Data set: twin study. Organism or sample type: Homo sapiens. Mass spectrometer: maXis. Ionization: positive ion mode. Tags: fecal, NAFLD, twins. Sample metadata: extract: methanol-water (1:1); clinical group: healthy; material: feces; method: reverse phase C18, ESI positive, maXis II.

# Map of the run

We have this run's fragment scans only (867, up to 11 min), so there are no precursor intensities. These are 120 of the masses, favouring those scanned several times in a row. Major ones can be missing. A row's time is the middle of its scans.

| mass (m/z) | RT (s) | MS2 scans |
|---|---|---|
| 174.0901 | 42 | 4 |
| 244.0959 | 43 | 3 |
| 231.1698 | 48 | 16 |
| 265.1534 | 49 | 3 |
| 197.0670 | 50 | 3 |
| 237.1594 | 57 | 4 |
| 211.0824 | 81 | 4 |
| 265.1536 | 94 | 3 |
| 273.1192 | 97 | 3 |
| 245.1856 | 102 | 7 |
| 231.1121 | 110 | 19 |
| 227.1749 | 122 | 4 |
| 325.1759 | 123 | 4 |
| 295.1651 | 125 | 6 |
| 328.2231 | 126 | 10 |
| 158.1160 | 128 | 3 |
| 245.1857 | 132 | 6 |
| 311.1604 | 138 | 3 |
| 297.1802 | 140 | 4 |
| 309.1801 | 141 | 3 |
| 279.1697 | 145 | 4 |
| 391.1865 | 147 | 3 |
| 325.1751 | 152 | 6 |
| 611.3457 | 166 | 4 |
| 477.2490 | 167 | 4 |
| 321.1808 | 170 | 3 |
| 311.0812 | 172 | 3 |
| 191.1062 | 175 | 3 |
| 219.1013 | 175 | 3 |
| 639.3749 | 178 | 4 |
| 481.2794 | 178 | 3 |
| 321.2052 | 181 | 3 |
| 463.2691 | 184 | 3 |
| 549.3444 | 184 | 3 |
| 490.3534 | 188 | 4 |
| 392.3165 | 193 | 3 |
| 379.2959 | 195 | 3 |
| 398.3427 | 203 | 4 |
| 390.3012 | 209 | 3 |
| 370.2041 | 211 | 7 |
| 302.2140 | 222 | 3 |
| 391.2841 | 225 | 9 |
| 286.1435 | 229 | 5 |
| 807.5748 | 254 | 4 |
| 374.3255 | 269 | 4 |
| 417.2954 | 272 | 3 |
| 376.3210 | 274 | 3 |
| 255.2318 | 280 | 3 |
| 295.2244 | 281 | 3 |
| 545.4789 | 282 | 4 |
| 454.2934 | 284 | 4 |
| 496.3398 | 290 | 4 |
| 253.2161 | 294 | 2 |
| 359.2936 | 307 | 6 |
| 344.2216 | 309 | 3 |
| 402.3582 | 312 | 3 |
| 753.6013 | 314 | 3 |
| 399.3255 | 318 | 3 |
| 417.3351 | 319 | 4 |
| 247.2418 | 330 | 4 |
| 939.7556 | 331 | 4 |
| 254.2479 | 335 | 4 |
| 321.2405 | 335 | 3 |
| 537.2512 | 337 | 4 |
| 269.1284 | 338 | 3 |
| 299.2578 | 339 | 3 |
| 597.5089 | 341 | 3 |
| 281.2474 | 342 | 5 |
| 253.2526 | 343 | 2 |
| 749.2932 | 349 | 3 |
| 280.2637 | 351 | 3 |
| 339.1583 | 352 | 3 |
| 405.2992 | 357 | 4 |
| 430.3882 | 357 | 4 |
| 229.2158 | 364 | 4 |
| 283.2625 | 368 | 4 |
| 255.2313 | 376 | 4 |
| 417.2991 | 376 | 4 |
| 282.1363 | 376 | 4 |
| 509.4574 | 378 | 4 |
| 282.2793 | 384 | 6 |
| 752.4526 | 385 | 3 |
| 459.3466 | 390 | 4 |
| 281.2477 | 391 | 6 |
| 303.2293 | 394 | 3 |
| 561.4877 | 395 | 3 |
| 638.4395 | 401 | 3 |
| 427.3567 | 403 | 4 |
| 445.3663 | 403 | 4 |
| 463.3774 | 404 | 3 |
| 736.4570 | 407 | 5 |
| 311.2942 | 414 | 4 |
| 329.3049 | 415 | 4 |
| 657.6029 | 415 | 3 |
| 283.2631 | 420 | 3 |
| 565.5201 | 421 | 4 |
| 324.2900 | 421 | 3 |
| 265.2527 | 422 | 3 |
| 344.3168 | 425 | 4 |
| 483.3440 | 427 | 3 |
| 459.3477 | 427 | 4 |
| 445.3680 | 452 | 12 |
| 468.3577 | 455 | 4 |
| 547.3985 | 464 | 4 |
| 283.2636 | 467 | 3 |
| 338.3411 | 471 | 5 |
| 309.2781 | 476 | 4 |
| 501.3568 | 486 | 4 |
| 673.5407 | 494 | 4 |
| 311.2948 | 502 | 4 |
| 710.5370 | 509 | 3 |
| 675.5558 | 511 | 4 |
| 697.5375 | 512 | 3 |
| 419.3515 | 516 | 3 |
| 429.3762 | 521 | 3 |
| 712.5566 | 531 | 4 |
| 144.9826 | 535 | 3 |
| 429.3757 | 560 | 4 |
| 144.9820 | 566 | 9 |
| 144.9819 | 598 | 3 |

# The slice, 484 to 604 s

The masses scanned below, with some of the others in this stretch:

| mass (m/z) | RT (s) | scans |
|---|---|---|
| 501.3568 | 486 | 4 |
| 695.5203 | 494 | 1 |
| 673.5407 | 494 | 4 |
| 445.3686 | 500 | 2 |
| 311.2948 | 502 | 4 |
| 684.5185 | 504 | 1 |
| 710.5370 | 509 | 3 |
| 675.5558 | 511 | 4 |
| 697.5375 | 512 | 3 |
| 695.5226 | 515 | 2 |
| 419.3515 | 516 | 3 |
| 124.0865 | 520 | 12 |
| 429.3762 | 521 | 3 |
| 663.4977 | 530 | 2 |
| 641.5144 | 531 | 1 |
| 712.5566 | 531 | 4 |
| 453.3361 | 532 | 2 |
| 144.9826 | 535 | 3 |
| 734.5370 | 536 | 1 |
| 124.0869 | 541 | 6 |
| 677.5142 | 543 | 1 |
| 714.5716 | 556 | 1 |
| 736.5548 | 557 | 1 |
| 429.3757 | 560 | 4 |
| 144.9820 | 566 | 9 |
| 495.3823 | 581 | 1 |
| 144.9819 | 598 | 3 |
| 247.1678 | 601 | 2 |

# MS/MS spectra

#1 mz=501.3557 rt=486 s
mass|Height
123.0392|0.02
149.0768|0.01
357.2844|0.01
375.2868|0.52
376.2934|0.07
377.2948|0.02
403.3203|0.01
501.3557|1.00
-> Ion formula probably C29H50NaO5+. Another ion of the same compound would help confirm this. (p = 0.64)

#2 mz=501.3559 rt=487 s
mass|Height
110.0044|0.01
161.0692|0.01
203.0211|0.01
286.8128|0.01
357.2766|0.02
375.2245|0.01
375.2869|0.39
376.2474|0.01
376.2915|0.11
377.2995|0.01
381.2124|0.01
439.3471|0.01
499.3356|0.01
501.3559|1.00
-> Ion formula probably C29H50NaO5+. Another ion of the same compound would help confirm this. (p = 0.64)

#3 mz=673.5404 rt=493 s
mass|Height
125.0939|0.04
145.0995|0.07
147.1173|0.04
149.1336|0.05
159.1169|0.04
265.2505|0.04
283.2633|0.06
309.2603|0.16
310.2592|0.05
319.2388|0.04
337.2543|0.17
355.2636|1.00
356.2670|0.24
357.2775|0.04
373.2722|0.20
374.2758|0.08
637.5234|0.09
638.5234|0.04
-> C42H73O6+; most likely C42H72O6 as [M+H]+. No structure assigned. (p = 0.91). Class: Steroids and steroid derivatives. This scan alone may not settle the call.
Structure candidates for C42H72O6 [M+H]+, most likely first:
CCCCCCC(O)CCCCCCCCCCC(=O)OC1CCC2(C)C(CCC3C2CC(=O)C2(C)C(C(C)CCC(=O)O)CCC32)C1 (in silico), p=5%
CCCCCCCCC=CCCCCCCCC(=O)OC1CCC2(C)C(C1)CC(O)C1C2CC(O)C2(C)C(C(C)CCC(=O)O)CCC12, p=3%
CCCCCCC(O)CCCCCCCCCCC(=O)OC1CCC2(C)C(C1)C(=O)CC1C2CCC2(C)C(C(C)CCC(=O)O)CCC12 (in silico), p=3%
none of these, p=89%
Peaks:
373.2722 C24H37O3+
357.2775 C24H37O2+
355.2636 C24H35O2+
283.2633 C18H35O2+
147.1173 C11H15+

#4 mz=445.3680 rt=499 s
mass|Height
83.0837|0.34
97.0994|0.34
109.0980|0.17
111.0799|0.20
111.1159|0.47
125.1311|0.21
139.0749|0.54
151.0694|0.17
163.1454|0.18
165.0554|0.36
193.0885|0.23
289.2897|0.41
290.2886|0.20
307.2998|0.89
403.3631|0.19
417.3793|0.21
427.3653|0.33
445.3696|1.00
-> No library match. Formula candidates: C29H49O3+, score 0.44. Small ions: 125.1311 C9H17+, 111.1159 C8H15+.

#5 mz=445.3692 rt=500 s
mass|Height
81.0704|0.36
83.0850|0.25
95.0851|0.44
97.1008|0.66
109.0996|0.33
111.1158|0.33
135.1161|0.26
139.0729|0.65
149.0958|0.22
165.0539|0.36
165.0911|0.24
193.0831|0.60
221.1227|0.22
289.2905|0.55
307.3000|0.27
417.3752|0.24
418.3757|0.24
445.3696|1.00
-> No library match. No formula scored well. Mass differences fit CO to 417.3752. Small ions: 135.1161 C10H15+, 111.1158 C8H15+, 97.1008 C7H13+, 95.0851 C7H11+, 83.0850 C6H11+, 81.0704 C6H9+.

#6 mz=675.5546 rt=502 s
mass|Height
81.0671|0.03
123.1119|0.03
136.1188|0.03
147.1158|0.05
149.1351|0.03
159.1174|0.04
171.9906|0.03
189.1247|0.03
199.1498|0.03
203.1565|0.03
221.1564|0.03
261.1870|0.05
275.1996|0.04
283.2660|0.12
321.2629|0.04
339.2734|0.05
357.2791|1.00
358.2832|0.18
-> The ion is C42H75O6+. This scan alone may not settle the call. (p = 0.93).
Peaks:
357.2791 C24H37O2+
147.1158 C11H15+

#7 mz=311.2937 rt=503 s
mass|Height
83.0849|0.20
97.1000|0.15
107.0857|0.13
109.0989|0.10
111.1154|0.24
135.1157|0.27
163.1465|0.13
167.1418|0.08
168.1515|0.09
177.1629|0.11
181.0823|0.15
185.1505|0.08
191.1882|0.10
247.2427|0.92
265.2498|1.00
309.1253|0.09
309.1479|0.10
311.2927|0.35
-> The ion is C20H39O2+. (p = 1.00). Class: Fatty Acyls.
Peaks:
311.2927 C20H39O2+ (precursor)
247.2427 C18H31+
167.1418 C11H19O+
135.1157 C10H15+
111.1154 C8H15+
107.0857 C8H11+
97.1000 C7H13+
83.0849 C6H11+

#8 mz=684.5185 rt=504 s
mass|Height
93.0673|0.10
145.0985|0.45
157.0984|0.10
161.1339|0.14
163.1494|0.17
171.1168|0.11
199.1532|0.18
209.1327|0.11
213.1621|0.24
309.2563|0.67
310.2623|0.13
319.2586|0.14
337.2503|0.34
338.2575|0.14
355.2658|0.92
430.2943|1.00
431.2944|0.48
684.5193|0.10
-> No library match. No formula scored well. Small ions: 171.1168 C13H15+.

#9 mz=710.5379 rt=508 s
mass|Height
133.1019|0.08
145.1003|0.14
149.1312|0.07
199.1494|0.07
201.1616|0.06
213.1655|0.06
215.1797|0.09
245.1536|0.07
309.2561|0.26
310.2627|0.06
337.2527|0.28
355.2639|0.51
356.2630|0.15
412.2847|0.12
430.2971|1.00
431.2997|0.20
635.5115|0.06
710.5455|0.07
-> C44H72NO6+; most likely C44H71NO6 as [M+H]+. No structure assigned.

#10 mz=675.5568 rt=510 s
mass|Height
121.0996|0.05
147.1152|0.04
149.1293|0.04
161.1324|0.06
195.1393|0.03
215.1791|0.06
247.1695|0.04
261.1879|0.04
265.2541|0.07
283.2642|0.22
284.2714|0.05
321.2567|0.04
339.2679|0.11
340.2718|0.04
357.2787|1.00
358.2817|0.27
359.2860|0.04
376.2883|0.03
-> Ion formula probably C42H75O6+. This scan alone may not settle the call. (p = 0.83).
Peaks:
357.2787 C24H37O2+
339.2679 C24H35O+
321.2567 C24H33+
215.1791 C16H23+
161.1324 C12H17+

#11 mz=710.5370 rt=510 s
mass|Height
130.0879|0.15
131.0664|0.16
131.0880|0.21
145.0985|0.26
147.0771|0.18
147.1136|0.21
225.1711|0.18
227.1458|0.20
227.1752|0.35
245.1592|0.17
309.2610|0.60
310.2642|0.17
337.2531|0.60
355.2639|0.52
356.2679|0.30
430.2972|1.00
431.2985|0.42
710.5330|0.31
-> The ion is C44H72NO6+. This scan alone may not settle the call.

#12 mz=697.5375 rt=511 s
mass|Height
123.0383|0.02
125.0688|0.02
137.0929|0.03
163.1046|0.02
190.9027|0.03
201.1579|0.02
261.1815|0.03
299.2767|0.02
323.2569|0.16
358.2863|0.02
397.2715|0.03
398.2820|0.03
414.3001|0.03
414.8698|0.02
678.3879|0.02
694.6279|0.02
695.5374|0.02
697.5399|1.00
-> Ion formula probably C42H74NaO6+. Another ion of the same compound would help confirm this. (p = 0.68).
Peaks:
697.5399 C42H74NaO6+ (precursor)
397.2715 C24H38NaO3+
358.2863 C24H38O2+•
323.2569 C20H35O3+
261.1815 C15H26NaO2+
137.0929 C7H14NaO+

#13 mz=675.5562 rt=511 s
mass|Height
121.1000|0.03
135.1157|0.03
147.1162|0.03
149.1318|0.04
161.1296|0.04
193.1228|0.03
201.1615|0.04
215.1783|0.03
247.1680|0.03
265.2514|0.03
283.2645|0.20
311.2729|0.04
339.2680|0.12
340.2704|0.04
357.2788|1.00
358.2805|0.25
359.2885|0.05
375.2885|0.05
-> C42H75O6+; most likely C42H74O6 as [M+H]+. No structure assigned. (p = 0.89). Class: Steroids and steroid derivatives.
Structure candidates for C42H74O6 [M+H]+, most likely first:
CCCCCCC(O)CCCCCCCCCCC(=O)OC1CCC2(C)C(CCC3C2CC(O)C2(C)C(C(C)CCC(=O)O)CCC32)C1 (in silico), p=8%
CCCCCCC(O)CCCCCCCCCCC(=O)OC1CCC2(C)C(C1)CC(O)C1C2CCC2(C)C(C(C)CCC(=O)O)CCC12 (in silico), p=6%
none of these, p=86%
Peaks:
375.2885 C24H39O3+
357.2788 C24H37O2+
339.2680 C24H35O+

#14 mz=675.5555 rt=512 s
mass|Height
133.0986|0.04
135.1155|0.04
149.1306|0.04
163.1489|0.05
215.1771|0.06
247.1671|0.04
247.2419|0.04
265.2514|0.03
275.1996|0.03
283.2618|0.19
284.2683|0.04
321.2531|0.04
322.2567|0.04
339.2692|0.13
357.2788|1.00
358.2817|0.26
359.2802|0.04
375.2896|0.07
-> C42H75O6+; most likely C42H74O6 as [M+H]+. No structure assigned. (p = 0.88). Class: Steroids and steroid derivatives.
Structure candidates for C42H74O6 [M+H]+, most likely first:
CCCCCCC(O)CCCCCCCCCCC(=O)OC1CCC2(C)C(CCC3C2CC(O)C2(C)C(C(C)CCC(=O)O)CCC32)C1 (in silico), p=8%
CCCCCCC(O)CCCCCCCCCCC(=O)OC1CCC2(C)C(C1)CC(O)C1C2CCC2(C)C(C(C)CCC(=O)O)CCC12 (in silico), p=6%
none of these, p=86%
Peaks:
375.2896 C24H39O3+
357.2788 C24H37O2+
339.2692 C24H35O+
283.2618 C18H35O2+
247.2419 C18H31+
247.1671 C16H23O2+

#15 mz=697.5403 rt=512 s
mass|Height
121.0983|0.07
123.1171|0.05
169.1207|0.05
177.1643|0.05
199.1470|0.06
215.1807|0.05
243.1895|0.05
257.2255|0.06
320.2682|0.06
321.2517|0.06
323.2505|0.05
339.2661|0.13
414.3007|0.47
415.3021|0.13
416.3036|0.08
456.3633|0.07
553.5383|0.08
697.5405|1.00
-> Comes out with scan 13, and the two masses fit one molecule, C42H74O6, as [M+H]+ there and [M+Na]+ here. Without that clue: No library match. No formula scored well. Small ions: 123.1171 C9H15+.

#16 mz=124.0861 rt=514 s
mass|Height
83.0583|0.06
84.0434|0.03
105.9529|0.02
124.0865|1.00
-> The ion is C6H10N3+. This scan alone may not settle the call.

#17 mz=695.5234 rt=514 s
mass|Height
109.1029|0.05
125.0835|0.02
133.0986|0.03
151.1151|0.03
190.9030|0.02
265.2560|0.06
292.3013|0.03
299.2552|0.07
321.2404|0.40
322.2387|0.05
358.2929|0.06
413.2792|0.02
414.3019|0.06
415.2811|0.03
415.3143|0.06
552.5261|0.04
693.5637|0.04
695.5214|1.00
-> Ion formula probably C42H72NaO6+. Another ion of the same compound would help confirm this. (p = 0.75).
Peaks:
695.5214 C42H72NaO6+ (precursor)
552.5261 C39H68O+•
415.3143 C25H44NaO3+
299.2552 C18H35O3+

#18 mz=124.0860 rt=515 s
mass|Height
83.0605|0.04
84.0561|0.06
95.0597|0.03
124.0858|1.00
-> Ion formula probably C6H10N3+. (p = 0.76).
Peaks:
124.0858 C6H10N3+ (precursor)
95.0597 C5H7N2+ (loss of CH3N)
84.0561 C3H6N3+ (loss of C3H4)
83.0605 C4H7N2+ (loss of C2H3N)

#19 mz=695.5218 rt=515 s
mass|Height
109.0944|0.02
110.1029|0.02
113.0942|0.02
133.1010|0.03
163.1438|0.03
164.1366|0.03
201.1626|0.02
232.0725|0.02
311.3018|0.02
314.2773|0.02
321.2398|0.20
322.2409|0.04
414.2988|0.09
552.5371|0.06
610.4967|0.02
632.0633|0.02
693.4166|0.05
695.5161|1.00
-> Ion formula probably C42H72NaO6+. Another ion of the same compound would help confirm this. (p = 0.78).
Peaks:
695.5161 C42H72NaO6+ (precursor)
610.4967 C40H66O4+•
232.0725 C13H12O4+•
201.1626 C15H21+
133.1010 C10H13+

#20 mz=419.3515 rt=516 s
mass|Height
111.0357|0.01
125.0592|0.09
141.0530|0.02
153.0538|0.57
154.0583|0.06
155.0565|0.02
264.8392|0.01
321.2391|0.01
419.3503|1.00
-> C27H47O3+; most likely C27H46O3 as [M+H]+. No structure assigned. This scan alone may not settle the call. (p = 0.72).
Peaks:
419.3503 C27H47O3+ (precursor)
153.0538 C8H9O3+
125.0592 C7H9O2+

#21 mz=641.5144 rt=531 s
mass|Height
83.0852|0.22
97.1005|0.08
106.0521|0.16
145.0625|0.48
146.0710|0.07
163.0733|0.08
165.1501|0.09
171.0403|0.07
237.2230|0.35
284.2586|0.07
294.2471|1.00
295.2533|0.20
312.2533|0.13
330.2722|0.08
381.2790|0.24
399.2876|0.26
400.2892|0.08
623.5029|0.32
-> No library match. No formula scored well. Mass differences fit H2O to 623.5029. Small ions: 97.1005 C7H13+, 83.0852 C6H11+.

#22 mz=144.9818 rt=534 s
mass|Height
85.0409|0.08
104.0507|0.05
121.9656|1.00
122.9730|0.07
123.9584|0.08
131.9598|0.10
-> Reads as inorganic or metal-containing ion. (p = 0.80)

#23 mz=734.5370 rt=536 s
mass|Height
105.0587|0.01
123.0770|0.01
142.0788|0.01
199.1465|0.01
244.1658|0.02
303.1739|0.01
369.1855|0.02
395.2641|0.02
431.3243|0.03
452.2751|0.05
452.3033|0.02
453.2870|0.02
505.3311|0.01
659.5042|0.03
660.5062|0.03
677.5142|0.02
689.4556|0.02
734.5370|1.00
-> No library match. No formula scored well. Mass differences fit C2H5NO2 to 659.5042.

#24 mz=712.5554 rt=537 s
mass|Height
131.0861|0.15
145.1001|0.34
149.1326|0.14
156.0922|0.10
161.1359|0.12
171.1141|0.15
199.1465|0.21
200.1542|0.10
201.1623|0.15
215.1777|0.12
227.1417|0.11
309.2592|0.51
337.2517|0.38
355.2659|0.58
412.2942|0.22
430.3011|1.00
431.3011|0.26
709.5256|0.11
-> Ion formula probably C44H74NO6+. This scan alone may not settle the call.

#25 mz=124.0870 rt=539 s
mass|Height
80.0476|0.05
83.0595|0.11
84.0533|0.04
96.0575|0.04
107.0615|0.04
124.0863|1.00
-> The ion is C6H10N3+. This scan alone may not settle the call.

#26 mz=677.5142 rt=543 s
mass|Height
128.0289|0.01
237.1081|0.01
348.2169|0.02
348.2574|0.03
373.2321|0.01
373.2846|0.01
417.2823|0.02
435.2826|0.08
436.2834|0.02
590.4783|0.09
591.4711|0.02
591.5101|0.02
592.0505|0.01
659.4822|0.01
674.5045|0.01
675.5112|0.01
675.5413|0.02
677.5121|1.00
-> Ion formula probably C44H69O5+. Another ion of the same compound would help confirm this.

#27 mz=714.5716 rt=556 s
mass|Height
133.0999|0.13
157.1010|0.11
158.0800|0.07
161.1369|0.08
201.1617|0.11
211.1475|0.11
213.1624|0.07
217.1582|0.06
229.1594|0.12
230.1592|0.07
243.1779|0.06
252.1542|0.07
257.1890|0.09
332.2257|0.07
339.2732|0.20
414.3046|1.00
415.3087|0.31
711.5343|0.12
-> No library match. No formula scored well. Small ions: 157.1010 C12H13+, 133.0999 C10H13+.

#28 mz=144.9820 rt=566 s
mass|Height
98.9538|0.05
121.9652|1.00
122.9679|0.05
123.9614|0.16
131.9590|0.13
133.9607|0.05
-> Reads as inorganic or metal-containing ion. (p = 0.80)

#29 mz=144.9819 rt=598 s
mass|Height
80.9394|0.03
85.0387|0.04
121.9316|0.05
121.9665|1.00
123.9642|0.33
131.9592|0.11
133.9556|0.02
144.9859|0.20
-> Reads as inorganic or metal-containing ion. (p = 0.80)

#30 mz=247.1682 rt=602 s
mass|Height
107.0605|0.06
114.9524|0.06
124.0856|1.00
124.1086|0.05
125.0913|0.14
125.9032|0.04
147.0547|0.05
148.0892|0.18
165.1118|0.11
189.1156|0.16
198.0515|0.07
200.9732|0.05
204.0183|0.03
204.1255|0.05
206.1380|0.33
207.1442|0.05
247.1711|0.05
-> Ion formula probably C16H23O2+. This scan alone may not settle the call. Much of the strong signal is not assigned to this ion.

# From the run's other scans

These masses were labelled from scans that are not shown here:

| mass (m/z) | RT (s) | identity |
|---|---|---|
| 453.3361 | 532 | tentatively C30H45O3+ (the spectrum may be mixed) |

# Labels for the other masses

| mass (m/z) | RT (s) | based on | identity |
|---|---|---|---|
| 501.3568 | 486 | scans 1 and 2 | tentatively C29H50NaO5+ |
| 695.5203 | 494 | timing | probably [M+Na]+ of the molecule that gives 673.5407 (C42H72O6) |
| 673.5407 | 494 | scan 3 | probably C42H72O6 [M+H]+ |
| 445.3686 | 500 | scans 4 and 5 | not assigned |
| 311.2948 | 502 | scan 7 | C20H39O2+ |
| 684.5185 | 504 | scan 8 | not assigned |
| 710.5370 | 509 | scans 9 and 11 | probably C44H71NO6 [M+H]+ |
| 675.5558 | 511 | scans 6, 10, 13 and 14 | probably C42H74O6 [M+H]+ |
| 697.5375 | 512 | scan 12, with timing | probably [M+Na]+ of the molecule that gives 675.5558 (C42H74O6) |
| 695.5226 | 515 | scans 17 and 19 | tentatively C42H72NaO6+ |
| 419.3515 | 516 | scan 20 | probably C27H46O3 [M+H]+ |
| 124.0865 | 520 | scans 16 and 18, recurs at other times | probably C6H10N3+ (perhaps background, or a peak's tail) |
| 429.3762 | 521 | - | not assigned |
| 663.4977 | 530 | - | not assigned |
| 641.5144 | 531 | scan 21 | not assigned |
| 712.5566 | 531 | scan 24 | tentatively C44H74NO6+ |
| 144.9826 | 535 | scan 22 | probably an inorganic or metal-containing ion |
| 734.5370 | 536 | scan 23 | not assigned |
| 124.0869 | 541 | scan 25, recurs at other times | probably C6H10N3+ (perhaps background, or a peak's tail) |
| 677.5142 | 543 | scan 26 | tentatively C44H69O5+ |
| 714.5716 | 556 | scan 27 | not assigned |
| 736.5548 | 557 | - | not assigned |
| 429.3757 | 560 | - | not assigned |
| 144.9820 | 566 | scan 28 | probably an inorganic or metal-containing ion |
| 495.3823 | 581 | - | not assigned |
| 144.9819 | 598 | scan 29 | probably an inorganic or metal-containing ion |
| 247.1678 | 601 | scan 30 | tentatively C16H23O2+ (the spectrum may be mixed) |

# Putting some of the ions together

- At 494 s, 2 masses probably come from one molecule, C42H72O6: 673.5407 [M+H]+ and 695.5203 [M+Na]+.
- At 511 s, 2 masses probably come from one molecule, C42H74O6: 675.5558 [M+H]+ and 697.5375 [M+Na]+.